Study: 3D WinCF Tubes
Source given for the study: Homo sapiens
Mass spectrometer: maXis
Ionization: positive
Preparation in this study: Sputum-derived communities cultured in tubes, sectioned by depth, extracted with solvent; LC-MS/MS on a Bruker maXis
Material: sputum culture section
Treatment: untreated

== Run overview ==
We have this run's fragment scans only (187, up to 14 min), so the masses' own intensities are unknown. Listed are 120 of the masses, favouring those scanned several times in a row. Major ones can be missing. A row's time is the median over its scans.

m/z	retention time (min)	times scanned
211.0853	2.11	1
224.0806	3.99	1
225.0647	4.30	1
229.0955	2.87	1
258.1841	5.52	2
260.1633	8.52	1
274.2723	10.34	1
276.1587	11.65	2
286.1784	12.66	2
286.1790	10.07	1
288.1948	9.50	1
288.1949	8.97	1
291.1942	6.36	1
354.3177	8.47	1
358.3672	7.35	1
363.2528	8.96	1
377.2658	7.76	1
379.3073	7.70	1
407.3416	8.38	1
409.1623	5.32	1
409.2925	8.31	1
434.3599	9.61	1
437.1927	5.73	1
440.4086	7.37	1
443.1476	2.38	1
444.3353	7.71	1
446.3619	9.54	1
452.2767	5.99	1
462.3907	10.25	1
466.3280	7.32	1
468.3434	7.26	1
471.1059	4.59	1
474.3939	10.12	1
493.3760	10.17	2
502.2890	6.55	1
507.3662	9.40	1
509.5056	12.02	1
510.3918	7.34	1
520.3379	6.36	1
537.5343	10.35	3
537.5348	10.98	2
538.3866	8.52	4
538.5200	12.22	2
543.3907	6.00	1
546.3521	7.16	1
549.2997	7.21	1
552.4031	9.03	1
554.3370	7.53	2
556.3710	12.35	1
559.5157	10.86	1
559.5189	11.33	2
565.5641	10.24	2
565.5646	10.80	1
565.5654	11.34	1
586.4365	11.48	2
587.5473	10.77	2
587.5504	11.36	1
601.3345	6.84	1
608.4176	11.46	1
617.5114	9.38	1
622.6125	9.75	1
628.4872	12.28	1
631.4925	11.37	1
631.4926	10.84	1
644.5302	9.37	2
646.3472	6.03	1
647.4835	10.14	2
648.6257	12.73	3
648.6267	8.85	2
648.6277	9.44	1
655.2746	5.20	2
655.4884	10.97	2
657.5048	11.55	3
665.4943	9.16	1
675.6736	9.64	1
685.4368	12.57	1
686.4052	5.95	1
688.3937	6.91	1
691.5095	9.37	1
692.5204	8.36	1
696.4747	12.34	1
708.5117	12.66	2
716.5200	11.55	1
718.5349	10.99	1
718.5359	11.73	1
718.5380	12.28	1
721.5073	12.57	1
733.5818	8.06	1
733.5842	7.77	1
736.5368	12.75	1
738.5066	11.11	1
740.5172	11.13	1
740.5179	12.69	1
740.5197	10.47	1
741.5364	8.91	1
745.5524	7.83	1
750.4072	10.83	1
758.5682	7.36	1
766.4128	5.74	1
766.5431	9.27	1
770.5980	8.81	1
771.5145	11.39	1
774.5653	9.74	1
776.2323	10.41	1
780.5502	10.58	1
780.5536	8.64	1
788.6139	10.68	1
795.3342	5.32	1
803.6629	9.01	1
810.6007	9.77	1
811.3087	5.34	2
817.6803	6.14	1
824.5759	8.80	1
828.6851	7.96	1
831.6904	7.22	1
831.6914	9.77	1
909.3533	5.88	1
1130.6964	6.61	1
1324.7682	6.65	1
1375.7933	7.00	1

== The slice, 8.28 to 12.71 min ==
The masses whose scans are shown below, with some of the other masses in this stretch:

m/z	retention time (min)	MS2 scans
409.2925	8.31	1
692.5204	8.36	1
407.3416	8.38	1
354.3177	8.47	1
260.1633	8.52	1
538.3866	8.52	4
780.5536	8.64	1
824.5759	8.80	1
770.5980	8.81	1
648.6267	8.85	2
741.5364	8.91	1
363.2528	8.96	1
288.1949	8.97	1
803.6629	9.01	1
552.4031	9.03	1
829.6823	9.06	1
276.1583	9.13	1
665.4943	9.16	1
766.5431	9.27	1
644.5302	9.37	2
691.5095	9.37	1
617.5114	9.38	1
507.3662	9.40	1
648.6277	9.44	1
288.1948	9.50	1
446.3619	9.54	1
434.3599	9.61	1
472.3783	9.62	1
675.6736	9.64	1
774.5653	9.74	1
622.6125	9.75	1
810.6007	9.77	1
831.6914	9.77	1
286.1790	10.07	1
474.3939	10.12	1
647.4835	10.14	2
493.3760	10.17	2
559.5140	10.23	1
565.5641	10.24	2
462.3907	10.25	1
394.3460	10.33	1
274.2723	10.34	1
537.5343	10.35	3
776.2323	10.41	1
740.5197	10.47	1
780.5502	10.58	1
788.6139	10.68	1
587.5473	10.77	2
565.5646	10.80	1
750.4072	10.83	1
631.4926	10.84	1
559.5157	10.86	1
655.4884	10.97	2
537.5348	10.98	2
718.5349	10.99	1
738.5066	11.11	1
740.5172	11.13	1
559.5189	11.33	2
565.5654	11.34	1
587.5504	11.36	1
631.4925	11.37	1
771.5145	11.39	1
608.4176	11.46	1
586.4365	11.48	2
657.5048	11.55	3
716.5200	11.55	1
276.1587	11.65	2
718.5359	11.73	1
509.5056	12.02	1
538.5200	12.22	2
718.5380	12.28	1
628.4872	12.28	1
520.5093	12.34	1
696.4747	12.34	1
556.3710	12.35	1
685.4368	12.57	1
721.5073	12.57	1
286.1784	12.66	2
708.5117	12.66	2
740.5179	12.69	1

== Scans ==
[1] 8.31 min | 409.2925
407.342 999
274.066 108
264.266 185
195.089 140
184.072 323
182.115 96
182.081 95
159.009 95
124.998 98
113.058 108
No confident formula. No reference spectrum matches.

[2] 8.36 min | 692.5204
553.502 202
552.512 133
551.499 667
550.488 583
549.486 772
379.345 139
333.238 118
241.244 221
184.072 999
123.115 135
Assigned product ions: 551.499 C35H67O4+, 549.486 C35H65O4+, 184.072 C5H15NO4P+. Ion formula C37H75NO8P+; adduct and structure open. (p = 1.00)

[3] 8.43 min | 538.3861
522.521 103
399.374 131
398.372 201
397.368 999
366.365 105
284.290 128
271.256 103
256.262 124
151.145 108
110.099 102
Neutral losses: C2H8NO4P to 397.368. Tentative composition C27H57NO7P+. (p = 0.84) Class: Glycerophospholipids.

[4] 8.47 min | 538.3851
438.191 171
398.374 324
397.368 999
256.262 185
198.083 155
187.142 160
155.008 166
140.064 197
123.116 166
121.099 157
lysophosphatidylethanolamine; LPE 22:0; C27H56NO7P; [M+H]+. Branching and the place of the chain on the backbone are not determined.

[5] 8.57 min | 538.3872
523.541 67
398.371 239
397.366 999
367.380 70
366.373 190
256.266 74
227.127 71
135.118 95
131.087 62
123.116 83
Neutral losses: C2H8NO4P to 397.366. Tentative composition C27H57NO7P+. (p = 0.84)

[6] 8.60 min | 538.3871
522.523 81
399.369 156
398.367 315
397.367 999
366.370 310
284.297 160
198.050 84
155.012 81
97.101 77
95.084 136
Neutral losses: C2H8NO4P to 397.367. Tentative composition C27H57NO7P+. (p = 0.84) Class: Glycerophospholipids.

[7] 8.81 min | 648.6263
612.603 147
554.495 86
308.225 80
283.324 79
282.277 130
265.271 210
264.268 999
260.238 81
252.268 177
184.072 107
[M+H]+ of Cer 18:1;O2/24:1, C42H81NO3 (rule-based lipid annotation).

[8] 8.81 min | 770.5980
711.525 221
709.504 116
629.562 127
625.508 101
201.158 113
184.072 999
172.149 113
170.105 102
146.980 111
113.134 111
Neutral losses: C3H9N to 711.525. By mass alone: 113.134 C8H17+. No confident formula. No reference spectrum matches.

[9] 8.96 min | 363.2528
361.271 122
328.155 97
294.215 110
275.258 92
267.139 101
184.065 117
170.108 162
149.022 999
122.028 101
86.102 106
[M+H]+ of C22H34O4; a weak lead is Diheptyl phthalate, CCCCCCCOC(=O)c1ccccc1C(=O)OCCCCCCC or something close to it. (p = 0.52) Class: Benzene and substituted derivatives.

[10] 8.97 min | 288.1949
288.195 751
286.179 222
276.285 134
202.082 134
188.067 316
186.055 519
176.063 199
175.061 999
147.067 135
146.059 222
Ion formula C18H26NO2+; adduct and structure open.

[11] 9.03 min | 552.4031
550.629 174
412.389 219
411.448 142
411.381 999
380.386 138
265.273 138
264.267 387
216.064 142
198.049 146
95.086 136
Assigned ions: 411.381 C26H51O3+, 264.267 C18H34N+. lysophosphatidylethanolamine; LPE 23:0; C28H58NO7P; [M+H]+.

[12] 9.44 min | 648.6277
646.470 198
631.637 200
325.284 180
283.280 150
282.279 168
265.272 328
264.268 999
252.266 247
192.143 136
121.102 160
Lipid: Cer 18:1;O2/24:1 (C42H81NO3, [M+H]+).

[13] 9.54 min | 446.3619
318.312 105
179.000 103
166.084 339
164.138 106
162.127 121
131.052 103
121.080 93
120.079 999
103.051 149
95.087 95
Fragment formulas: 318.312 C22H40N+, 166.084 C9H12NO2+, 162.127 C11H16N+. Ion C28H48NO3+, likely [M+H]+ of C28H47NO3; structure open. (p = 0.77). Class: Carboxylic acids and derivatives.
Structure candidates for C28H47NO3 [M+H]+, most likely first:
- 8% 2-(nonadecanoylamino)-3-phenylpropanoic acid, CCCCCCCCCCCCCCCCCCC(=O)NC(Cc1ccccc1)C(=O)O (in silico)
- 5% methyl (2S)-2-(octadecanoylamino)-3-phenylpropanoate, CCCCCCCCCCCCCCCCCC(=O)NC(Cc1ccccc1)C(=O)OC (in silico)
- 87% not listed

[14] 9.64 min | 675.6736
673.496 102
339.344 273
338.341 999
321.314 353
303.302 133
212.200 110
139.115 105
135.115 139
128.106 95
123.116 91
The ion at 338.341 would be the monomer if this is a proton-bound dimer. Tentative formulas, best first: C44H87N2O2+ 0.14. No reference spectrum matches.

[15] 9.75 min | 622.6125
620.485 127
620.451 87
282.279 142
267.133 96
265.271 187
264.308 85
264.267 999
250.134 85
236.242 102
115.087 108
Peaks explained: 282.279 C18H36NO+, 264.267 C18H34N+. The fragments point to ceramide: Cer 18:1;O2/22:0, C40H79NO3, [M+H]+. Double-bond positions are not determined.

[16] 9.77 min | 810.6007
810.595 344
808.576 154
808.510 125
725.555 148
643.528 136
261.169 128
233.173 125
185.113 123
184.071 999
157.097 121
Fragments: 643.528 C41H71O5+, 184.071 C5H15NO4P+. phosphatidylcholine; PC 38:4; C46H84NO8P; [M+H]+. Sum composition; the individual chains are not resolved.

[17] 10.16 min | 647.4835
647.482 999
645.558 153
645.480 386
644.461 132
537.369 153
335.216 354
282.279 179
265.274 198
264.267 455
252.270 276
Tentative composition C37H68NaO7+. This ion alone may not settle the call.

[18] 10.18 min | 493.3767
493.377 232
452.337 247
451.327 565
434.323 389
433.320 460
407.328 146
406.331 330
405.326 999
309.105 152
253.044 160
Neutral losses: C3H6 to 451.327. No confident formula. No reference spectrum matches.

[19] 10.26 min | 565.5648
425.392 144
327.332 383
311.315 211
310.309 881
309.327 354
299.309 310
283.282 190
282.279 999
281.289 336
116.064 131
Fragment formulas: 310.309 C20H40NO+, 309.327 C20H41N2+, 282.279 C18H36NO+. Tentative composition C36H73N2O2+.

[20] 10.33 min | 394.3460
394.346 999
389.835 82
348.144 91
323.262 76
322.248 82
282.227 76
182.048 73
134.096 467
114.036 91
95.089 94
[M+H]+ of C28H43N; a weak lead is DODPA, CC(C)(C)CC(C)(C)c1ccc(Nc2ccc(C(C)(C)CC(C)(C)C)cc2)cc1 or something close to it.

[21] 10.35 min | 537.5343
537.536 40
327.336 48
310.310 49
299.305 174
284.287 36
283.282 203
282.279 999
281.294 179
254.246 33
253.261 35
[M+H]+ of C34H68N2O2; a weak lead is N-[2-(hexadecanoylamino)ethyl]hexadecanamide, CCCCCCCCCCCCCCCC(=O)NCCNC(=O)CCCCCCCCCCCCCCC or something close to it. (p = 0.65) Class: Fatty Acyls.

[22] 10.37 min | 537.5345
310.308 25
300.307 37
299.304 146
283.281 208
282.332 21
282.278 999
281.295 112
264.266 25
Fragment formulas: 299.304 C18H39N2O+, 282.278 C18H36NO+, 281.295 C18H37N2+. [M+H]+ of C34H68N2O2; a weak lead is N-[2-(hexadecanoylamino)ethyl]hexadecanamide, CCCCCCCCCCCCCCCC(=O)NCCNC(=O)CCCCCCCCCCCCCCC or something close to it. (p = 0.65) Class: Fatty Acyls.

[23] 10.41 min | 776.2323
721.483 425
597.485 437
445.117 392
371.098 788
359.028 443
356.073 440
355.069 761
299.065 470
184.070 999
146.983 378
No confident formula. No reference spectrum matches.

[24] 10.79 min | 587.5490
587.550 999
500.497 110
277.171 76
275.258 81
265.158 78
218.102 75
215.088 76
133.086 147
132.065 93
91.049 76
Tentative composition C36H72N2NaO2+. This ion alone may not settle the call.

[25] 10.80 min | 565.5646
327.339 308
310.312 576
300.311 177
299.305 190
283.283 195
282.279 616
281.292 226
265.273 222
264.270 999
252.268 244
[M+H]+ of C36H72N2O2; a weak lead is N-[2-(hexadecanoylamino)ethyl]octadecanamide, CCCCCCCCCCCCCCCCCC(=O)NCCNC(=O)CCCCCCCCCCCCCCC or something close to it. This scan alone may not settle the call. (p = 0.60)

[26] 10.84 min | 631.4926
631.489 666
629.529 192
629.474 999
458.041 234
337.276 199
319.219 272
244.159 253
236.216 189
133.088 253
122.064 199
Tentative composition C39H67O6+. This spectrum alone may not be enough to confirm it. Some main peaks are unassigned, so the spectrum may be mixed.

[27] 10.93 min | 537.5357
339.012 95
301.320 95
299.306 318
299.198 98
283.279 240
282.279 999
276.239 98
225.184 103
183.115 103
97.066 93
Tentative composition C34H69N2O2+. (p = 0.58).
Structure candidates for C34H68N2O2 [M+H]+, most likely first:
- 20% N-[2-(hexadecanoylamino)ethyl]hexadecanamide, CCCCCCCCCCCCCCCC(=O)NCCNC(=O)CCCCCCCCCCCCCCC
- 4% 2-hexyl-N-[2-(2-hexyldecanoylamino)ethyl]decanamide, CCCCCCCCC(CCCCCC)C(=O)NCCNC(=O)C(CCCCCC)CCCCCCCC
- 76% not listed

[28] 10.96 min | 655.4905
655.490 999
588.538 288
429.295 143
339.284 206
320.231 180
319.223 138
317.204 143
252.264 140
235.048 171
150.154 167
Tentative composition C39H68NaO6+. This spectrum alone may not be enough to confirm it.

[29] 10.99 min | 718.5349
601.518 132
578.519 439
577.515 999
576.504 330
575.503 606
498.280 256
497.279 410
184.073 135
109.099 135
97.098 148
Ion formula C39H77NO8P+; adduct and structure open. (p = 0.98) Class: Glycerophospholipids.

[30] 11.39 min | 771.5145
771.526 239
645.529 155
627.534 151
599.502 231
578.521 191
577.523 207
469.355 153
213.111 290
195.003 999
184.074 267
Tentative composition C40H77NaO10P+.

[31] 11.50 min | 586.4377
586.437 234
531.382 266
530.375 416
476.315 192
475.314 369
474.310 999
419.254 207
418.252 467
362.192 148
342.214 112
Neutral losses: C4H8 to 530.375. Fragments: 530.375 C32H53NO3P+, 474.310 C28H45NO3P+, 418.252 C24H37NO3P+. Ion C36H61NO3P+, likely [M+H]+ of C36H60NO3P; structure open. (p = 0.77). Class: Benzene and substituted derivatives.
Structure candidates for C36H60NO3P [M+H]+, most likely first:
- 11% CCCCN(CCCC)P(=O)(Oc1ccc(C(C)(C)C)cc1C(C)(C)C)Oc1ccc(C(C)(C)C)cc1C(C)(C)C (in silico)
- 3% CC(C)(C)c1cc(C(C)(C)C)c(OP(N)(=O)Oc2c(C(C)(C)C)cc(C(C)(C)C)cc2C(C)(C)C)c(C(C)(C)C)c1 (in silico)
- 86% not listed

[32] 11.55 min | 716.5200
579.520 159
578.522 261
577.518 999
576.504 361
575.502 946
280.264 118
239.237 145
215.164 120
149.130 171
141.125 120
[M+H]+ of PE 34:2, C39H74NO8P (rule-based lipid annotation).

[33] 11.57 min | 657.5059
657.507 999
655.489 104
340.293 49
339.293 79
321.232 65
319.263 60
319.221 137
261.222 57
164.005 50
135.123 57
Tentative composition C39H70NaO6+. This spectrum alone may not be enough to confirm it.

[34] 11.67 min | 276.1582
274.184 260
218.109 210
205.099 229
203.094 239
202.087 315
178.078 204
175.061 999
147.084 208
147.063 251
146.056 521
Tentative composition C16H22NO3+. Some main peaks are unassigned, so the spectrum may be mixed.

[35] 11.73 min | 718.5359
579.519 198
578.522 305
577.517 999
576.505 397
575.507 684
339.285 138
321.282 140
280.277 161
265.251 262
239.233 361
Ion formula C39H77NO8P+; adduct and structure open. (p = 0.95) Class: Glycerophospholipids.

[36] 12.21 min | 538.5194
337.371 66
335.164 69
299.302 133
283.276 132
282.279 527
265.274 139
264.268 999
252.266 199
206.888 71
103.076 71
Fragment formulas: 282.279 C18H36NO+, 264.268 C18H34N+, 252.266 C17H34N+. Cer 18:1;O2/16:0, C34H67NO3, [M+H]+; ceramide by its class-specific fragments.

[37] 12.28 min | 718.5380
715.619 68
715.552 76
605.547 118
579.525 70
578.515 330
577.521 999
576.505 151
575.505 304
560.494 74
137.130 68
Assigned ions: 578.515 C36H68NO4+, 577.521 C37H69O4+, 576.505 C33H71NO4P+, 575.505 C37H67O4+. [M+H]+ of PE 34:1, C39H76NO8P (rule-based lipid annotation).

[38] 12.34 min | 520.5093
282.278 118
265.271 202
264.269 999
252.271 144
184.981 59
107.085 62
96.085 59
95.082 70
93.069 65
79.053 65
Level 3: Cer 18:1;O2/16:0 | C34H67NO3 | [M+H-H2O]+.

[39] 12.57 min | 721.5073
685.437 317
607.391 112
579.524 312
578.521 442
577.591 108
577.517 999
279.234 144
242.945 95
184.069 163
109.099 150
No confident formula. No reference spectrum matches.

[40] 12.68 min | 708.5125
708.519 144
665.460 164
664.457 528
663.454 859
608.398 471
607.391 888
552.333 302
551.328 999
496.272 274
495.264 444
Neutral losses: C2H7N to 663.454. No confident formula. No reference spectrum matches.

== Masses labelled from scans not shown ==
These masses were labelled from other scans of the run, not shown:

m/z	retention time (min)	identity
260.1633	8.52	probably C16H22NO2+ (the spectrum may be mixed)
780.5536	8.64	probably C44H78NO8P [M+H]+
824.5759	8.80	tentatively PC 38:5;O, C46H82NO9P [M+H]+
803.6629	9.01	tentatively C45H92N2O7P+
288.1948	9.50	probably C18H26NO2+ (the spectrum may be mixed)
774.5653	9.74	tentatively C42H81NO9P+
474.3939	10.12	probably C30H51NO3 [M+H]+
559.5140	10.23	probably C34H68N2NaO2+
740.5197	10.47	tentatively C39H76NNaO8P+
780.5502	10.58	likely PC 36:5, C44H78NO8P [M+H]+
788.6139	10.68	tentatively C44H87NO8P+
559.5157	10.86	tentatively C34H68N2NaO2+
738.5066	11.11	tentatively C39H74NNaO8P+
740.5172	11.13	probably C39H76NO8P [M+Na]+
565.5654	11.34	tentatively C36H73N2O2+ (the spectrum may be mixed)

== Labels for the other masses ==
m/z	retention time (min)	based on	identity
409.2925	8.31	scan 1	unassigned
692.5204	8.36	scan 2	C37H75NO8P+
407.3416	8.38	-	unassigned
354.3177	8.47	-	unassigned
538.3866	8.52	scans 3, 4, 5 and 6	LPE 22:0, C27H56NO7P [M+H]+
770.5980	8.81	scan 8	unassigned
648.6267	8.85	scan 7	Cer 18:1;O2/24:1, C42H81NO3 [M+H]+
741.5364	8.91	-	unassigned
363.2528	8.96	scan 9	tentatively Diheptyl phthalate or an isomer, C22H34O4 [M+H]+, usually a lab contaminant
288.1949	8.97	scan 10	probably C18H26NO2+
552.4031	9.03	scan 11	LPE 23:0, C28H58NO7P [M+H]+
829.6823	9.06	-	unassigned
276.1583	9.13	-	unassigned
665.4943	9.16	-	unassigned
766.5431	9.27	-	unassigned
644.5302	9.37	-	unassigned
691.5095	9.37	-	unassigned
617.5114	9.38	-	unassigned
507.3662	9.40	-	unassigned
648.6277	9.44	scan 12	Cer 18:1;O2/24:1, C42H81NO3 [M+H]+
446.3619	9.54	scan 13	probably C28H47NO3 [M+H]+
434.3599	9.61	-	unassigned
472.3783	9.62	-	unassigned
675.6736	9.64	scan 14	unassigned
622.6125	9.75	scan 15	Cer 18:1;O2/22:0, C40H79NO3 [M+H]+
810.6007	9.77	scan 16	PC 38:4, C46H84NO8P [M+H]+
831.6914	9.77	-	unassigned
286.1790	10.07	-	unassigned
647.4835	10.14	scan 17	tentatively C37H68NaO7+
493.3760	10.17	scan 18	unassigned
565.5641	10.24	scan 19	tentatively C36H73N2O2+
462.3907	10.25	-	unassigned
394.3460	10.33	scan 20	tentatively DODPA or an isomer, C28H43N [M+H]+, usually a lab contaminant
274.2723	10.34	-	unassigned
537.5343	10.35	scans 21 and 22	tentatively N-[2-(hexadecanoylamino)ethyl]hexadecanamide or an isomer, C34H68N2O2 [M+H]+, usually a lab contaminant
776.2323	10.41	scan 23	unassigned
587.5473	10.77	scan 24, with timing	probably [M+Na]+ of the molecule that gives 565.5646 (tentatively N-[2-(hexadecanoylamino)ethyl]octadecanamide or an isomer), usually a lab contaminant
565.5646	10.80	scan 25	tentatively N-[2-(hexadecanoylamino)ethyl]octadecanamide or an isomer, C36H72N2O2 [M+H]+, usually a lab contaminant
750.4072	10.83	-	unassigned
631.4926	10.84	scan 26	tentatively C39H67O6+ (the spectrum may be mixed)
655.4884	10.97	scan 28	tentatively C39H68NaO6+
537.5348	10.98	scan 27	tentatively C34H69N2O2+
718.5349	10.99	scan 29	C39H77NO8P+
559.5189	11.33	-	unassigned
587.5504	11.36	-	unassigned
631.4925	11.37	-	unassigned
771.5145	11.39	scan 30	tentatively C40H77NaO10P+
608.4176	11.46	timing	probably [M+Na]+ of the molecule that gives 586.4365 (C36H60NO3P)
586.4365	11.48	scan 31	probably C36H60NO3P [M+H]+
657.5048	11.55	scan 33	tentatively C39H70NaO6+
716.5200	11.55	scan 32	PE 34:2, C39H74NO8P [M+H]+
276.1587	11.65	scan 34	tentatively C16H22NO3+ (the spectrum may be mixed)
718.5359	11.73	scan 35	C39H77NO8P+
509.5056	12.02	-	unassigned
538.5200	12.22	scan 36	Cer 18:1;O2/16:0, C34H67NO3 [M+H]+
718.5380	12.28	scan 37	PE 34:1, C39H76NO8P [M+H]+
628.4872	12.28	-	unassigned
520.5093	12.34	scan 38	Cer 18:1;O2/16:0, C34H67NO3 [M+H-H2O]+
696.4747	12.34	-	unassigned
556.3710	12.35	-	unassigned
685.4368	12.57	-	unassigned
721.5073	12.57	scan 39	unassigned
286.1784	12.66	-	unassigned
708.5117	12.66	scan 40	unassigned
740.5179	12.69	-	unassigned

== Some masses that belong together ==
- At 10.80 min, 2 masses probably come from one molecule, tentatively N-[2-(hexadecanoylamino)ethyl]octadecanamide or an isomer (C36H72N2O2), usually a lab contaminant: 565.5646 [M+H]+ and 587.5473 [M+Na]+.
- At 11.48 min, 2 masses probably come from one molecule, C36H60NO3P: 586.4365 [M+H]+ and 608.4176 [M+Na]+.